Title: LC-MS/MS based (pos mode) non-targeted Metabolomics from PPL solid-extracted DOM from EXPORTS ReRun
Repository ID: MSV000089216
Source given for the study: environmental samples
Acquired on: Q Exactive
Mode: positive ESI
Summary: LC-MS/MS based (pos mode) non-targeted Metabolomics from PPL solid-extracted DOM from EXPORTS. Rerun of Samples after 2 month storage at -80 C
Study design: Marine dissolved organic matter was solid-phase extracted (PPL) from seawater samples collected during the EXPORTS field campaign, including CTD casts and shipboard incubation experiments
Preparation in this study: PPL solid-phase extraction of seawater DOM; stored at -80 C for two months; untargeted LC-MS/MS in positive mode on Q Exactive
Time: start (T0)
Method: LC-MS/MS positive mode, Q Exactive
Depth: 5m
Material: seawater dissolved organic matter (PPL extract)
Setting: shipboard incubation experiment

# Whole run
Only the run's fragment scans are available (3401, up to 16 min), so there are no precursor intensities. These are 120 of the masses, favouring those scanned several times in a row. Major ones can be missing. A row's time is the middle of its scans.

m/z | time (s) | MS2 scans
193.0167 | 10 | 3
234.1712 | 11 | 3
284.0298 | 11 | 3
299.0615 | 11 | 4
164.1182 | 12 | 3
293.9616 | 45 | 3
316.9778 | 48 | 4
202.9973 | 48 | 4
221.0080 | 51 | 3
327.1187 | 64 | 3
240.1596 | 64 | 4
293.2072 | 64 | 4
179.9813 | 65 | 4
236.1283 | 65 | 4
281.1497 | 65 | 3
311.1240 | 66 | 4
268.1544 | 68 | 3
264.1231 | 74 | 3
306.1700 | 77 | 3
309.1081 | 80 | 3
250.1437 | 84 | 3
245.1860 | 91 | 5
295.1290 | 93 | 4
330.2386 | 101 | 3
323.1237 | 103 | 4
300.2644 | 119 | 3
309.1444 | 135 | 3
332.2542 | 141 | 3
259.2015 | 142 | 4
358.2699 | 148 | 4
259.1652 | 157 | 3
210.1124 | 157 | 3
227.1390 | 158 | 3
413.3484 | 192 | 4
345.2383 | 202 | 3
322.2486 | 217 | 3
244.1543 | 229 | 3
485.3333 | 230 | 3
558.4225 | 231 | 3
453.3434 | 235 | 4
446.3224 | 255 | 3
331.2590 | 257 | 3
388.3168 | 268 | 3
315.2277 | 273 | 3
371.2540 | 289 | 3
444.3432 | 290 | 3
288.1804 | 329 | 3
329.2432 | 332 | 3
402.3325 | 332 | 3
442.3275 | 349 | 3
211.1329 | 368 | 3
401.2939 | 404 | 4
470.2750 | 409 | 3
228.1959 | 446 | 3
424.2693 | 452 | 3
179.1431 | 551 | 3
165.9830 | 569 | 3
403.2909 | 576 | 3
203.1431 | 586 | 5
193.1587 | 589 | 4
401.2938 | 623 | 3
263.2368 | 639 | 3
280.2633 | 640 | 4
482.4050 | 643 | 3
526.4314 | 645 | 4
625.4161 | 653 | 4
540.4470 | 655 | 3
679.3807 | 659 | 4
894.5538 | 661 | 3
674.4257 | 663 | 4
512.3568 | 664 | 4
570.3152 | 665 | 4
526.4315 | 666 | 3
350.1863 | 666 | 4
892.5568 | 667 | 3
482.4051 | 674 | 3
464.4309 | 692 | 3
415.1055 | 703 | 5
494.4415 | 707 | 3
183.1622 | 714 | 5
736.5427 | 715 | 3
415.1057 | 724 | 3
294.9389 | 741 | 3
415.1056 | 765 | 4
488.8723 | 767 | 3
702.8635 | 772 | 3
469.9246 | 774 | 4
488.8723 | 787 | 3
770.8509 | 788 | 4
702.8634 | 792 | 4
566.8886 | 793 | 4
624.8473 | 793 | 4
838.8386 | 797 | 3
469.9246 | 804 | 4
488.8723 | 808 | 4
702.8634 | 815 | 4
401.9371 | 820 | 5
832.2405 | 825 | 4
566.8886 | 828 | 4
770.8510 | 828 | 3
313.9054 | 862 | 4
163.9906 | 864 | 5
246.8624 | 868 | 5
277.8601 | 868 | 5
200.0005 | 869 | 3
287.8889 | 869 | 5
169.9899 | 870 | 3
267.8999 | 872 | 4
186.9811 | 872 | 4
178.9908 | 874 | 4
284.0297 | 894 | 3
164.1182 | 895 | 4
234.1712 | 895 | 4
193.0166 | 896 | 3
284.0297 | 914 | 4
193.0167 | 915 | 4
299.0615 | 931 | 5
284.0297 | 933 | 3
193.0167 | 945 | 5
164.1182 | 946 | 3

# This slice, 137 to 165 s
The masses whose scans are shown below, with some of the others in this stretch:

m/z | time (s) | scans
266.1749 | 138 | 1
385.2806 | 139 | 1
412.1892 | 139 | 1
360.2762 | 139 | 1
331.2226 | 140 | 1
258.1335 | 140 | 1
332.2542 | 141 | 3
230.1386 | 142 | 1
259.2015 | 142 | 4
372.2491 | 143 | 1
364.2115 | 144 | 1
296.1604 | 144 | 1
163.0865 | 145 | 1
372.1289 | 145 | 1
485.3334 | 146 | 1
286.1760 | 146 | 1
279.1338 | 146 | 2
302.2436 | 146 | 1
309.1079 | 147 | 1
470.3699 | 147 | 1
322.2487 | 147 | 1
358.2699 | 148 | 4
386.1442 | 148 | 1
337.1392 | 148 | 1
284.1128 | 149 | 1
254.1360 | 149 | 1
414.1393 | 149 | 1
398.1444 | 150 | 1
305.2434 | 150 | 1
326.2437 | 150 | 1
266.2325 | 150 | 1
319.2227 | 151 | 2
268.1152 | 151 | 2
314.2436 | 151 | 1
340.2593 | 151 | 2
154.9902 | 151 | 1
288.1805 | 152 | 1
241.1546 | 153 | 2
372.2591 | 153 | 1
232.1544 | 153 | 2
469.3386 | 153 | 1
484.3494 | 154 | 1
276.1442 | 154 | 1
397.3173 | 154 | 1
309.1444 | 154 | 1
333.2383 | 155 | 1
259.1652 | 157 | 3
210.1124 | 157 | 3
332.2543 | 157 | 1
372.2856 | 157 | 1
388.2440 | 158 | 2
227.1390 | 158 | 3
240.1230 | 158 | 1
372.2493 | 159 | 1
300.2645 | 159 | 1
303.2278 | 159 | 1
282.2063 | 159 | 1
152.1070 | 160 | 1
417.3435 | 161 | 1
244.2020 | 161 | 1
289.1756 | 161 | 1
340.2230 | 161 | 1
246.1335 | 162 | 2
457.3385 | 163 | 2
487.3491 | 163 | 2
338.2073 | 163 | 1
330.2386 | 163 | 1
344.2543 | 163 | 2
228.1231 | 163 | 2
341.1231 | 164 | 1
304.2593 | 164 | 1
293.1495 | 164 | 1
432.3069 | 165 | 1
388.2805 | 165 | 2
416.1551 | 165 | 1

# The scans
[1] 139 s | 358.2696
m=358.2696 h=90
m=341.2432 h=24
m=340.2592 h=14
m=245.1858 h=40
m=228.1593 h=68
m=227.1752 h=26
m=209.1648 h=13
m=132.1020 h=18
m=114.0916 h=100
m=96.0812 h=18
[M+H]+ of C18H35N3O4, probably 6-[6-(6-aminohexanoylamino)hexanoylamino]hexanoic acid, NCCCCCC(=O)NCCCCCC(=O)NCCCCCC(=O)O. Estimated probability 0.71.
Peaks:
- m/z 96.0812 C6H10N+
- m/z 114.0916 C6H12NO+ from *C(=O)CCCCCN
- m/z 132.1020 C6H14NO2+ from *NCCCCCC(=O)O
- m/z 209.1648 C12H21N2O+
- m/z 227.1752 C12H23N2O2+ from *C(=O)CCCCCNC(=O)CCCCCN
- m/z 228.1593 C12H22NO3+ from *CCCCCC(=O)NCCCCCC(=O)O
- m/z 245.1858 C12H25N2O3+ from *NCCCCCC(=O)NCCCCCC(=O)O
- m/z 358.2696 precursor
Chance of each structure for C18H35N3O4 [M+H]+:
- 6-[6-(6-aminohexanoylamino)hexanoylamino]hexanoic acid, NCCCCCC(=O)NCCCCCC(=O)NCCCCCC(=O)O 71%
- not listed 29%

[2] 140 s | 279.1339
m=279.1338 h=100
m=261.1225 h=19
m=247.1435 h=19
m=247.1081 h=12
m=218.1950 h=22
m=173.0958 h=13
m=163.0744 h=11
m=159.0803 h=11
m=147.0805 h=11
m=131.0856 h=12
Best ion formula, uncertain: C14H19N2O4+. This scan alone may not settle the call. Estimated probability 0.81.
Peaks:
- m/z 131.0856 C10H11+
- m/z 147.0805 C10H11O+
- m/z 159.0803 C11H11O+
- m/z 173.0958 C12H13O+
- m/z 247.1081 C13H15N2O3+
- m/z 279.1338 precursor

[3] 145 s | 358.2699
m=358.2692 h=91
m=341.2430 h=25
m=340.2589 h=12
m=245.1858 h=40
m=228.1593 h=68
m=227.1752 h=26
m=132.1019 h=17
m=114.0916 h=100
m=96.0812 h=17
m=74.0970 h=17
[M+H]+ of C18H35N3O4, probably 6-[6-(6-aminohexanoylamino)hexanoylamino]hexanoic acid, NCCCCCC(=O)NCCCCCC(=O)NCCCCCC(=O)O. Estimated probability 0.71.
Peaks:
- m/z 74.0970 C4H12N+ from *CCCCN
- m/z 96.0812 C6H10N+
- m/z 114.0916 C6H12NO+ from *C(=O)CCCCCN
- m/z 132.1019 C6H14NO2+ from *NCCCCCC(=O)O
- m/z 227.1752 C12H23N2O2+ from *C(=O)CCCCCNC(=O)CCCCCN
- m/z 228.1593 C12H22NO3+ from *CCCCCC(=O)NCCCCCC(=O)O
- m/z 245.1858 C12H25N2O3+ from *NCCCCCC(=O)NCCCCCC(=O)O
- m/z 358.2692 precursor
Chance of each structure for C18H35N3O4 [M+H]+:
- 6-[6-(6-aminohexanoylamino)hexanoylamino]hexanoic acid, NCCCCCC(=O)NCCCCCC(=O)NCCCCCC(=O)O 71%
- not listed 29%

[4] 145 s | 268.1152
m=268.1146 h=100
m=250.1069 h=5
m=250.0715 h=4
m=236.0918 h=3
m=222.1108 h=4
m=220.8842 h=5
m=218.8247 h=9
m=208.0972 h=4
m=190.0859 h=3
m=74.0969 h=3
Losses from the precursor: CH2O2 to 222.1108. Fragments with one fitting formula: 74.0969 C4H12N+.

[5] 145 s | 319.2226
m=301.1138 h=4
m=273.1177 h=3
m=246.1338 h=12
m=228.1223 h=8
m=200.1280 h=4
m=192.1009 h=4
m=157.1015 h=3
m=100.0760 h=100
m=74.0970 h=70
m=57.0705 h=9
Likely formula C15H27NO5 ([M+NH4]+, ion C15H31N2O5+). This scan alone may not settle the call. Estimated probability 0.75.
Peaks:
- m/z 57.0705 C4H9+
- m/z 74.0970 C4H12N+
- m/z 100.0760 C5H10NO+
- m/z 246.1338 C11H20NO5+

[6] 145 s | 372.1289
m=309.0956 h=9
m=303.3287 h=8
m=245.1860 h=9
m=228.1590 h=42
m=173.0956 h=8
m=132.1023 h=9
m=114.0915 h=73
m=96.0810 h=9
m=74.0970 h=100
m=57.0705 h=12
Best ion formula, uncertain: C16H22NO9+. This scan alone may not settle the call. Estimated probability 0.86.
Peaks:
- m/z 57.0705 C4H9+
- m/z 173.0956 C12H13O+

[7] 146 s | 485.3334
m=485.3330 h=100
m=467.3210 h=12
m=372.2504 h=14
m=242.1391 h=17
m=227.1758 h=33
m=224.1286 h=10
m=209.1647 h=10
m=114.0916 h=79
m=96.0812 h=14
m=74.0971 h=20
Likely formula C24H44N4O6 ([M+H]+, ion C24H45N4O6+). Estimated probability 0.84.
Peaks:
- m/z 74.0971 C4H12N+
- m/z 96.0812 C6H10N+
- m/z 114.0916 C6H12NO+
- m/z 209.1647 C12H21N2O+
- m/z 224.1286 C12H18NO3+
- m/z 227.1758 C12H23N2O2+
- m/z 242.1391 C12H20NO4+
- m/z 372.2504 C18H34N3O5+
- m/z 485.3330 precursor

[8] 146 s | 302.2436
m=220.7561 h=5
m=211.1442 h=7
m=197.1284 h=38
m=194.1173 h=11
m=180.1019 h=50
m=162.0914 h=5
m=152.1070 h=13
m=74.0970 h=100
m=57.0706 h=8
Fragments with one fitting formula: 152.1070 C9H14NO+, 74.0970 C4H12N+. Formula candidates: C15H32N3O3+, score 0.14.

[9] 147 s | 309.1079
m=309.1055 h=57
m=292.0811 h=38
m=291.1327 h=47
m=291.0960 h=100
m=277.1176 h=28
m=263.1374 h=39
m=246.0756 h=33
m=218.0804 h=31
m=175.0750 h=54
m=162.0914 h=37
Best ion formula, uncertain: C14H17N2O6+. This scan alone may not settle the call.

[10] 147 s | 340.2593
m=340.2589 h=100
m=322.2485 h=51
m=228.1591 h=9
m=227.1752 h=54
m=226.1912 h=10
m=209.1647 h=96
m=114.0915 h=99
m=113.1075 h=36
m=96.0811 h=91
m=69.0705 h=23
[M+H]+ of C18H33N3O3, probably O=C1CCCCCNC(=O)CCCCCNC(=O)CCCCCN1. Estimated probability 0.75.
Peaks:
- m/z 69.0705 C5H9+
- m/z 96.0811 C6H10N+
- m/z 113.1075 C6H13N2+
- m/z 114.0915 C6H12NO+
- m/z 209.1647 C12H21N2O+
- m/z 226.1912 C12H24N3O+
- m/z 227.1752 C12H23N2O2+
- m/z 228.1591 C12H22NO3+
- m/z 340.2589 precursor
Chance of each structure for C18H33N3O3 [M+H]+:
- O=C1CCCCCNC(=O)CCCCCNC(=O)CCCCCN1 75%
- not listed 25%

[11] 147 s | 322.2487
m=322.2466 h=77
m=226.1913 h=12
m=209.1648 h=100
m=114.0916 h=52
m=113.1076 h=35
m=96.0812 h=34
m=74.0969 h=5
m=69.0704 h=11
Formula candidates: C18H32N3O2+, score 0.75. Assuming C18H32N3O2+: fragments: 226.1913 C12H24N3O+, 209.1648 C12H21N2O+, 114.0916 C6H12NO+, 113.1076 C6H13N2+, 96.0812 C6H10N+, 74.0969 C4H12N+, 69.0704 C5H9+.

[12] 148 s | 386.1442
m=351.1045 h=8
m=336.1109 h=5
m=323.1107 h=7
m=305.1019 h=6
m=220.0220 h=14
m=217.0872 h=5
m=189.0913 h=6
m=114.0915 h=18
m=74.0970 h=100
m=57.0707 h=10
Best ion formula, uncertain: C17H24NO9+. This scan alone may not settle the call. Estimated probability 0.77.
Peaks:
- m/z 57.0707 C4H9+
- m/z 189.0913 C12H13O2+
- m/z 217.0872 C13H13O3+
- m/z 220.0220 C7H8O8+•
- m/z 305.1019 C16H17O6+

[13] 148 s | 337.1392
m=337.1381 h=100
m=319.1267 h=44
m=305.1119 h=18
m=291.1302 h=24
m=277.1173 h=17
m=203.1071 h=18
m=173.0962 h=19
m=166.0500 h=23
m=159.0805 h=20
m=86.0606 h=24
Fragments with one fitting formula: 159.0805 C11H11O+, 86.0606 C4H8NO+.

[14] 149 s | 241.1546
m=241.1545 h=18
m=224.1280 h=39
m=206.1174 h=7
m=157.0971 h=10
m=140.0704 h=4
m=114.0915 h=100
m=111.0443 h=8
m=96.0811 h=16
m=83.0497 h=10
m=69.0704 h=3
Composition C12H21N2O3+; not identified further. Estimated probability 1.00.
Peaks:
- m/z 83.0497 C5H7O+
- m/z 96.0811 C6H10N+
- m/z 111.0443 C6H7O2+
- m/z 114.0915 C6H12NO+
- m/z 157.0971 C7H13N2O2+
- m/z 206.1174 C12H16NO2+
- m/z 224.1280 C12H18NO3+
- m/z 241.1545 precursor

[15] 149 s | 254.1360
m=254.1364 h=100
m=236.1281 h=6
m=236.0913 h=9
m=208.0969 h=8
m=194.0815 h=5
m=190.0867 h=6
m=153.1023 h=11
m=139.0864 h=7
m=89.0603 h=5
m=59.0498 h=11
Composition C11H21NNaO4+; not identified further. This ion alone may not settle the call.

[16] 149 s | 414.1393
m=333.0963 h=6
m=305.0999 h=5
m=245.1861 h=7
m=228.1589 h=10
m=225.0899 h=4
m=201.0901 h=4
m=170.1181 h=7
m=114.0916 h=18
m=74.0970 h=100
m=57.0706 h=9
Fragments with one fitting formula: 170.1181 C9H16NO2+, 114.0916 C6H12NO+, 74.0970 C4H12N+.

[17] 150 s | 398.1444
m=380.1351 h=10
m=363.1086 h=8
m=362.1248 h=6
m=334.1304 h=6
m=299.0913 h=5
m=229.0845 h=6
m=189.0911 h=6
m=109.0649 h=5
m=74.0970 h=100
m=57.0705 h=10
Best ion formula, uncertain: C18H24NO9+. This scan alone may not settle the call. Estimated probability 0.82.
Peaks:
- m/z 57.0705 C4H9+
- m/z 74.0970 C4H12N+
- m/z 109.0649 C7H9O+
- m/z 189.0911 C12H13O2+
- m/z 299.0913 C17H15O5+
- m/z 334.1304 C17H20NO6+
- m/z 362.1248 C18H20NO7+
- m/z 363.1086 C18H19O8+
- m/z 380.1351 C18H22NO8+

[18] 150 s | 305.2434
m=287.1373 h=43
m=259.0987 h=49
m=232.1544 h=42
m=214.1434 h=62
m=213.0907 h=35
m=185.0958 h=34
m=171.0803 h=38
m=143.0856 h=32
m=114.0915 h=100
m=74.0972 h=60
Best ion formula, uncertain: C15H33N2O4+. This scan alone may not settle the call.

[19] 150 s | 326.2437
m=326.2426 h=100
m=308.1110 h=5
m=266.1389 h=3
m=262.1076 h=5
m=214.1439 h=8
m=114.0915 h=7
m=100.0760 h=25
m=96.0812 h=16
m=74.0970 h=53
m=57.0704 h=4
Formula candidates: C17H32N3O3+, score 0.63. Top candidate: [M+H]+ of C17H31N3O3. Assuming C17H32N3O3+: fragments: 214.1439 C11H20NO3+, 114.0915 C6H12NO+, 100.0760 C5H10NO+, 96.0812 C6H10N+, 74.0970 C4H12N+, 57.0704 C4H9+.

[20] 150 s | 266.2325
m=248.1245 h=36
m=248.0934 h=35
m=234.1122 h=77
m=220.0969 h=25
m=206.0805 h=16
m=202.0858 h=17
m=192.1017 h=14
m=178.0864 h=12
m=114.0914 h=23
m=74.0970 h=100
Fragments with one fitting formula: 74.0970 C4H12N+.

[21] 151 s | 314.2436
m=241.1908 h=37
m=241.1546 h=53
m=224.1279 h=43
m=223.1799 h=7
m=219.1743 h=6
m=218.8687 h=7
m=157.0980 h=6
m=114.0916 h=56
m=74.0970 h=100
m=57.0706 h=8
Best ion formula, uncertain: C16H32N3O3+. Estimated probability 0.55.
Peaks:
- m/z 57.0706 C4H9+
- m/z 74.0970 C4H12N+
- m/z 114.0916 C6H12NO+
- m/z 157.0980 C7H13N2O2+
- m/z 219.1743 C15H23O+
- m/z 241.1546 C12H21N2O3+
- m/z 241.1908 C13H25N2O2+

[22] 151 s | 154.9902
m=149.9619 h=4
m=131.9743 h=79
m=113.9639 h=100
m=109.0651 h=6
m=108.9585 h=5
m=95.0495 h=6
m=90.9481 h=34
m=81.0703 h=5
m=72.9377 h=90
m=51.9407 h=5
Likely inorganic or metal-containing ion. Estimated probability 0.80.

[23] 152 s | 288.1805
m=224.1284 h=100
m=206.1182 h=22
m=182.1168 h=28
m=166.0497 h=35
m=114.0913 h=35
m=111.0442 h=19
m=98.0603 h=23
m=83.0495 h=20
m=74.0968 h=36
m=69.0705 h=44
Likely formula C14H25NO5 ([M+H]+, ion C14H26NO5+). Estimated probability 0.83.
Peaks:
- m/z 69.0705 C5H9+
- m/z 74.0968 C4H12N+
- m/z 83.0495 C5H7O+
- m/z 98.0603 C5H8NO+
- m/z 111.0442 C6H7O2+
- m/z 114.0913 C6H12NO+
- m/z 206.1182 C12H16NO2+
- m/z 224.1284 C12H18NO3+

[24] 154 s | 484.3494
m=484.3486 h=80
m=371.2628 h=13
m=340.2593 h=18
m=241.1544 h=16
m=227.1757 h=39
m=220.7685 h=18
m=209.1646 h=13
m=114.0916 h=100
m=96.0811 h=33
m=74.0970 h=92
Best ion formula, uncertain: C24H46N5O5+. Estimated probability 0.67.
Peaks:
- m/z 74.0970 C4H12N+
- m/z 96.0811 C6H10N+
- m/z 114.0916 C6H12NO+
- m/z 209.1646 C12H21N2O+
- m/z 227.1757 C12H23N2O2+
- m/z 340.2593 C18H34N3O3+
- m/z 484.3486 precursor

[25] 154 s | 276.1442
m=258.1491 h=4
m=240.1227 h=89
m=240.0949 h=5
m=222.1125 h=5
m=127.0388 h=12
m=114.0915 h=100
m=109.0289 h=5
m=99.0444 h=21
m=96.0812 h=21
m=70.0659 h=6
Likely formula C12H21NO6 ([M+H]+, ion C12H22NO6+). Estimated probability 0.85.
Peaks:
- m/z 70.0659 C4H8N+
- m/z 96.0812 C6H10N+
- m/z 99.0444 C5H7O2+
- m/z 109.0289 C6H5O2+
- m/z 114.0915 C6H12NO+
- m/z 127.0388 C6H7O3+
- m/z 222.1125 C12H16NO3+
- m/z 240.1227 C12H18NO4+

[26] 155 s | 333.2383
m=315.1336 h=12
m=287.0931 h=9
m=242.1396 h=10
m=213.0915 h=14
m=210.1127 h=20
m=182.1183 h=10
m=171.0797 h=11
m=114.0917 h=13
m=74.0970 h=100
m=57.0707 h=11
Fragments with one fitting formula: 114.0917 C6H12NO+, 74.0970 C4H12N+. Formula candidates: C16H33N2O5+, score 0.17.

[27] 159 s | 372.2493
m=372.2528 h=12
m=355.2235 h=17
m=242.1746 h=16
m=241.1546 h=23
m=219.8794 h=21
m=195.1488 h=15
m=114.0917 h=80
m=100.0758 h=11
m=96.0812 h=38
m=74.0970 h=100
Likely formula C18H33N3O5 ([M+H]+, ion C18H34N3O5+). Estimated probability 0.82.
Peaks:
- m/z 74.0970 C4H12N+
- m/z 96.0812 C6H10N+
- m/z 100.0758 C5H10NO+
- m/z 114.0917 C6H12NO+
- m/z 195.1488 C11H19N2O+
- m/z 241.1546 C12H21N2O3+
- m/z 355.2235 C18H31N2O5+
- m/z 372.2528 precursor

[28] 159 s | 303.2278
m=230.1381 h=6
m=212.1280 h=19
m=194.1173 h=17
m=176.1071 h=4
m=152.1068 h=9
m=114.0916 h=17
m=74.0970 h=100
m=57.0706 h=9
Formula candidates: C15H31N2O4+, score 0.55. Top candidate: [M+H]+ of C15H30N2O4. Assuming C15H31N2O4+: fragments: 152.1068 C9H14NO+, 114.0916 C6H12NO+, 74.0970 C4H12N+, 57.0706 C4H9+.

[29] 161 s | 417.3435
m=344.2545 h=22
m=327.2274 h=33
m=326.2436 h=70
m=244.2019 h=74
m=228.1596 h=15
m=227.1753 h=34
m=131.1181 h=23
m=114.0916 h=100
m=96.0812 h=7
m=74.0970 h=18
Best ion formula, uncertain: C21H45N4O4+. This ion alone may not settle the call. Estimated probability 0.81.
Peaks:
- m/z 74.0970 C4H12N+
- m/z 96.0812 C6H10N+
- m/z 114.0916 C6H12NO+
- m/z 131.1181 C6H15N2O+
- m/z 227.1753 C12H23N2O2+
- m/z 228.1596 C12H22NO3+
- m/z 244.2019 C12H26N3O2+
- m/z 344.2545 C17H34N3O4+

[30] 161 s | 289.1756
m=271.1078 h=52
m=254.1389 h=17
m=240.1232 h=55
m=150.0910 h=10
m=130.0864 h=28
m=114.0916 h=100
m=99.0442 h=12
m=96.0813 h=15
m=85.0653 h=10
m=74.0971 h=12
Best ion formula, uncertain: C13H25N2O5+. Estimated probability 0.80.
Peaks:
- m/z 74.0971 C4H12N+
- m/z 85.0653 C5H9O+
- m/z 96.0813 C6H10N+
- m/z 99.0442 C5H7O2+
- m/z 114.0916 C6H12NO+
- m/z 130.0864 C6H12NO2+
- m/z 150.0910 C9H12NO+
- m/z 240.1232 C12H18NO4+
- m/z 254.1389 C13H20NO4+

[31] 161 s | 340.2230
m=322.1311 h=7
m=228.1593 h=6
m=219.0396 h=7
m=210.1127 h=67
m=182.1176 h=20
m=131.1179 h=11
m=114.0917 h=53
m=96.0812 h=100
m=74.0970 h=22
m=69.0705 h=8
Tentatively 6-[6-[[(Z)-4-oxopent-2-enoyl]amino]hexanoylamino]hexanamide, CC(=O)C=CC(=O)NCCCCCC(=O)NCCCCCC(N)=O or a related isomer (C17H29N3O4, [M+H]+). Estimated probability 0.52.
Peaks:
- m/z 69.0705 C5H9+
- m/z 74.0970 C4H12N+
- m/z 96.0812 C6H10N+
- m/z 114.0917 C6H12NO+
- m/z 131.1179 C6H15N2O+
- m/z 182.1176 C10H16NO2+
- m/z 210.1127 C11H16NO3+
- m/z 228.1593 C12H22NO3+
Chance of each structure for C17H29N3O4 [M+H]+:
- 6-[6-[[(Z)-4-oxopent-2-enoyl]amino]hexanoylamino]hexanamide, CC(=O)C=CC(=O)NCCCCCC(=O)NCCCCCC(N)=O 41%
- not listed 59%

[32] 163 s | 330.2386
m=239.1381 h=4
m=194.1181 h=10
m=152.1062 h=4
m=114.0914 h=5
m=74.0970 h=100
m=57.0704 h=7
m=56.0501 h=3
Composition C16H32N3O4+; not identified further. This scan alone may not settle the call. Estimated probability 0.93.
Peaks:
- m/z 57.0704 C4H9+
- m/z 74.0970 C4H12N+
- m/z 114.0914 C6H12NO+

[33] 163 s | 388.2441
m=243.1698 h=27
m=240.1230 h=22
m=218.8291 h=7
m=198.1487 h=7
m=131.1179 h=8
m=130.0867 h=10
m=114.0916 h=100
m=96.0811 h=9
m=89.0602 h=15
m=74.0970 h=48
Best ion formula, uncertain: C18H34N3O6+. Estimated probability 0.63.
Peaks:
- m/z 74.0970 C4H12N+
- m/z 89.0602 C4H9O2+
- m/z 96.0811 C6H10N+
- m/z 114.0916 C6H12NO+
- m/z 130.0867 C6H12NO2+
- m/z 131.1179 C6H15N2O+
- m/z 198.1487 C11H20NO2+
- m/z 240.1230 C12H18NO4+

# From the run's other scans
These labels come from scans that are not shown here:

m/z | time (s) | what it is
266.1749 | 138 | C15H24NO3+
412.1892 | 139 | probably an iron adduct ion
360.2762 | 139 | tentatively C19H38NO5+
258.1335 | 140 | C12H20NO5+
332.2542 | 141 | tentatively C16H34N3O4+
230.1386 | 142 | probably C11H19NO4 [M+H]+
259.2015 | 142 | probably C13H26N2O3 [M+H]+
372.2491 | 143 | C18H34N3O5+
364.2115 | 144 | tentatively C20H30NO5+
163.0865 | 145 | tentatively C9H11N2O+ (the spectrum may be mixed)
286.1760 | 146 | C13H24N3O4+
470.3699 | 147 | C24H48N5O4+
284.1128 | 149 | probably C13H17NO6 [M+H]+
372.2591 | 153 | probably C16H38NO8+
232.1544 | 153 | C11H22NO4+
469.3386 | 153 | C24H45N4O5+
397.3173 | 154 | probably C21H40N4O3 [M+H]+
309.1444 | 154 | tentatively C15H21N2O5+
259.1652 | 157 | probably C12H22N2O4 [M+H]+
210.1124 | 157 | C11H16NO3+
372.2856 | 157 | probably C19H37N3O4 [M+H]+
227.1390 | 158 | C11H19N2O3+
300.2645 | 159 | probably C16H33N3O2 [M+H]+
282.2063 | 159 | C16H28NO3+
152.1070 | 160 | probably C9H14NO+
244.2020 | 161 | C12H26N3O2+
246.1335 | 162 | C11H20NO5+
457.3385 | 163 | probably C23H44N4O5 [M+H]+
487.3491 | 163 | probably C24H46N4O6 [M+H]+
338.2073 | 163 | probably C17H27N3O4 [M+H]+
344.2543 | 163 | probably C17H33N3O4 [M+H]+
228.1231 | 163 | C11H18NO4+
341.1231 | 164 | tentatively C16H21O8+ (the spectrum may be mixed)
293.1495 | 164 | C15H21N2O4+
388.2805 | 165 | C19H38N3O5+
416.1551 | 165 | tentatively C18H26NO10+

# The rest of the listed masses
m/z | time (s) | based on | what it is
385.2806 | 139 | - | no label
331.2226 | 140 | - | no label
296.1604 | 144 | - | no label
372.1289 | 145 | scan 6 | tentatively C16H22NO9+
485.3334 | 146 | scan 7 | probably C24H44N4O6 [M+H]+
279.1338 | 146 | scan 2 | tentatively C14H19N2O4+
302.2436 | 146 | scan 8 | no label
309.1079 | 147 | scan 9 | tentatively C14H17N2O6+
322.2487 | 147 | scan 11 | no label
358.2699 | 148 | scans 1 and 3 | likely 6-[6-(6-aminohexanoylamino)hexanoylamino]hexanoic acid, C18H35N3O4 [M+H]+, usually a lab contaminant
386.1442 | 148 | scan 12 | tentatively C17H24NO9+
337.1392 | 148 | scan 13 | no label
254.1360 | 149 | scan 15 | probably C11H21NNaO4+
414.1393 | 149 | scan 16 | no label
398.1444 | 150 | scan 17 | tentatively C18H24NO9+
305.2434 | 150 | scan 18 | tentatively C15H33N2O4+
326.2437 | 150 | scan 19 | no label
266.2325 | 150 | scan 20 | no label
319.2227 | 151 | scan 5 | probably C15H27NO5 [M+NH4]+
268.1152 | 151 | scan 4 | no label
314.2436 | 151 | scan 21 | tentatively C16H32N3O3+
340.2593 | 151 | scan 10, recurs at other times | likely O=C1CCCCCNC(=O)CCCCCNC(=O)CCCCCN1, C18H33N3O3 [M+H]+, usually a lab contaminant (perhaps background, or a peak's tail)
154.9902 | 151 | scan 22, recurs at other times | probably an inorganic or metal-containing ion (perhaps background, or a peak's tail)
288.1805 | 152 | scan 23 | probably C14H25NO5 [M+H]+
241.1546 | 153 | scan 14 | C12H21N2O3+
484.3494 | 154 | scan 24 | tentatively C24H46N5O5+
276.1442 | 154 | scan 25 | probably C12H21NO6 [M+H]+
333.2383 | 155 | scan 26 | no label
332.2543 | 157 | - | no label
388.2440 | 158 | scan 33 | tentatively C18H34N3O6+
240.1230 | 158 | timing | probably [M+H-2H2O]+ of the molecule that gives 276.1442 (C12H21NO6)
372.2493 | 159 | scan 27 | probably C18H33N3O5 [M+H]+
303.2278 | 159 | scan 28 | no label
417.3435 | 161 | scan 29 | tentatively C21H45N4O4+
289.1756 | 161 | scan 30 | tentatively C13H25N2O5+
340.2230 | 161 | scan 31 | tentatively 6-[6-[[(Z)-4-oxopent-2-enoyl]amino]hexanoylamino]hexanamide or an isomer, C17H29N3O4 [M+H]+
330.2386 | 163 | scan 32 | probably C16H32N3O4+
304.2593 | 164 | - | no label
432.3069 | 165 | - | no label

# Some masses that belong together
- At 154 s, 2 masses probably come from one molecule, C12H21NO6: 276.1442 [M+H]+ and 240.1230 [M+H-2H2O]+.